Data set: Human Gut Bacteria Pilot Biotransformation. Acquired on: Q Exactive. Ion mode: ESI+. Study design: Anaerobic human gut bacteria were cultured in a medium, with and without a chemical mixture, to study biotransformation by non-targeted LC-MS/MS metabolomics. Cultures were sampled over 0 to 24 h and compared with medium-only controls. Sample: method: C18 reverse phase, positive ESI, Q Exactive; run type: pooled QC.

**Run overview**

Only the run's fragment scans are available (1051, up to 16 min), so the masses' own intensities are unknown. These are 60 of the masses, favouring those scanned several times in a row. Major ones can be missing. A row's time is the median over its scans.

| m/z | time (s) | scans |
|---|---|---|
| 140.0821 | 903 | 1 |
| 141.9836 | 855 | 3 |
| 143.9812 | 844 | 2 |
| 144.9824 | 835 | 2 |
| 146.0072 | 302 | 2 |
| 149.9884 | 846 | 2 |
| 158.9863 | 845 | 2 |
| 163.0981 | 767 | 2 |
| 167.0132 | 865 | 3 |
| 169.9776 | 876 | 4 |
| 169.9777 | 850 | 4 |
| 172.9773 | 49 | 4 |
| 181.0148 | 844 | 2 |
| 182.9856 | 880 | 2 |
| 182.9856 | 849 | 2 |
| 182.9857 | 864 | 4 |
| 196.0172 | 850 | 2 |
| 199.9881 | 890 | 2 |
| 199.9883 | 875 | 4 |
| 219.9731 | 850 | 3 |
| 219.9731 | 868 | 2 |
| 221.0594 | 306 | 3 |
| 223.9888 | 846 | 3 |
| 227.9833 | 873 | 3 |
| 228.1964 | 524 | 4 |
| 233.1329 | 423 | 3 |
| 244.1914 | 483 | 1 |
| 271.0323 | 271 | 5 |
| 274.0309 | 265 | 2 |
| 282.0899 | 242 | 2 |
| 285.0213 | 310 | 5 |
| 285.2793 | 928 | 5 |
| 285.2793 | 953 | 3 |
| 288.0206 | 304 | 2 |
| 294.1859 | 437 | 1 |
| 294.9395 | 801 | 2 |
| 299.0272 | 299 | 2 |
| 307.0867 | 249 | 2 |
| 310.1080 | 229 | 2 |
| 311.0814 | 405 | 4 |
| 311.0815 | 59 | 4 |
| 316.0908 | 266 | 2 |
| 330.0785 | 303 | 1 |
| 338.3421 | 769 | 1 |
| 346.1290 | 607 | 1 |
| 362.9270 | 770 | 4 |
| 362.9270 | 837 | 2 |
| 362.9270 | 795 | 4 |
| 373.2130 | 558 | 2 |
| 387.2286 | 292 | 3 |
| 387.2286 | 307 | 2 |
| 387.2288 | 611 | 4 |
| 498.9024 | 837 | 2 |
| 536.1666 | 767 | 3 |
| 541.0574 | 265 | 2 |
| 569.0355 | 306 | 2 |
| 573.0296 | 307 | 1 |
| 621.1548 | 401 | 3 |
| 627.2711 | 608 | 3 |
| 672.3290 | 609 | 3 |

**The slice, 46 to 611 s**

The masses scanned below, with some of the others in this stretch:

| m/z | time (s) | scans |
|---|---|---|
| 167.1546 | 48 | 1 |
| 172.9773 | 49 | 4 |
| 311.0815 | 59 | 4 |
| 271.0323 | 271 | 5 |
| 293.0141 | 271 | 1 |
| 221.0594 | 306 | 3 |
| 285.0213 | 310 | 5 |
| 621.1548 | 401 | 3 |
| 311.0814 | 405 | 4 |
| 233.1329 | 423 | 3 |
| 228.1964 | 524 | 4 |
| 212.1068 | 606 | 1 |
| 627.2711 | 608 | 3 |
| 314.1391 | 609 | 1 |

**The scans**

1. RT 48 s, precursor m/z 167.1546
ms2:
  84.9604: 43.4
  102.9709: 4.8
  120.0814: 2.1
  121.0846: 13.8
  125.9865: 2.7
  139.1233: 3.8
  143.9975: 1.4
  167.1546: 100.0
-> Tentative composition C10H19N2+. This spectrum alone may not be enough to confirm it.

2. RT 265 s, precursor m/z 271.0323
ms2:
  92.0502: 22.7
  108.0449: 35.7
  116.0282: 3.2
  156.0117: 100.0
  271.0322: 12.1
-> [M+H]+, C9H10N4O2S2, Cc1nnc(NS(=O)(=O)c2ccc(N)cc2)s1, sulfamethizole [level 2].
Assigned peaks:
- 92.0502: C6H6N+ (*c1ccc(N)cc1)
- 108.0449: C6H6NO+
- 116.0282: C3H6N3S+
- 156.0117: C6H6NO2S+ (*S(=O)(=O)c1ccc(N)cc1)
- 271.0322: C9H11N4O2S2+ precursor

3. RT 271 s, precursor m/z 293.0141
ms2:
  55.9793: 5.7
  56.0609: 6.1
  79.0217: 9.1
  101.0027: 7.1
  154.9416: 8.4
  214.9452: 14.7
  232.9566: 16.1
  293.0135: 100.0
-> Comes out with scan 2, and together they fit one molecule, C9H10N4O2S2, as [M+H]+ there and [M+Na]+ here. That would make the ion C9H10N4NaO2S2+.

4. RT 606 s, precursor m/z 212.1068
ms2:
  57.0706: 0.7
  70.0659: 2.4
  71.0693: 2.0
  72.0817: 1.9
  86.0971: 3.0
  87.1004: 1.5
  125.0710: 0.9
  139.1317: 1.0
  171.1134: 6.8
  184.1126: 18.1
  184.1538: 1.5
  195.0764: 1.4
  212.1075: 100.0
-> Mass differences fit CO to 184.1126. By mass alone: 86.0971 C5H12N+, 70.0659 C4H8N+. Possible markers: 86.0971 (leucine or isoleucine immonium).

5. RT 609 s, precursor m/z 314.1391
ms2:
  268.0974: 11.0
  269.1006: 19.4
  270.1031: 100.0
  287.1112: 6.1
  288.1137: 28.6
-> The ion is C18H20NO4+. Some main peaks are unassigned, so the spectrum may be mixed.

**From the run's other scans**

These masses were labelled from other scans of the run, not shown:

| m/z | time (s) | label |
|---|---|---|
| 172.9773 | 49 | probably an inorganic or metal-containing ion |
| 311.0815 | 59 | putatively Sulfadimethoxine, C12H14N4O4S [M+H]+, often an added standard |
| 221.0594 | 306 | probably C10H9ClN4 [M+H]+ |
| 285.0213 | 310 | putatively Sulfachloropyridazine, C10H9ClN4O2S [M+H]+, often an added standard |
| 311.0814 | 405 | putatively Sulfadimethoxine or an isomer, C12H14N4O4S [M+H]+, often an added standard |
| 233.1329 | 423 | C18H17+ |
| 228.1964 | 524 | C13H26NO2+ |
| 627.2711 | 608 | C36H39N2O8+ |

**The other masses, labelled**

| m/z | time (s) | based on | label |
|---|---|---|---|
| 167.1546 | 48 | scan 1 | tentatively C10H19N2+ |
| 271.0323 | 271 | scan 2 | putatively sulfamethizole, C9H10N4O2S2 [M+H]+, often an added standard |
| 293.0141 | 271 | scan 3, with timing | probably [M+Na]+ of the molecule that gives 271.0323 (putatively sulfamethizole), often an added standard |
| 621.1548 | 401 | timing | probably [2M+H]+ of the molecule that gives 311.0814 (putatively Sulfadimethoxine or an isomer), often an added standard |
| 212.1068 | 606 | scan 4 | unlabelled |
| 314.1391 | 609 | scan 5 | probably C18H20NO4+ (the spectrum may be mixed) |

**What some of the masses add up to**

- At 271 s, 2 masses probably come from one molecule, putatively sulfamethizole (C9H10N4O2S2), often an added standard: 271.0323 [M+H]+ and 293.0141 [M+Na]+.
- At 405 s, 2 masses probably come from one molecule, putatively Sulfadimethoxine or an isomer (C12H14N4O4S), often an added standard: 311.0814 [M+H]+ and 621.1548 [2M+H]+.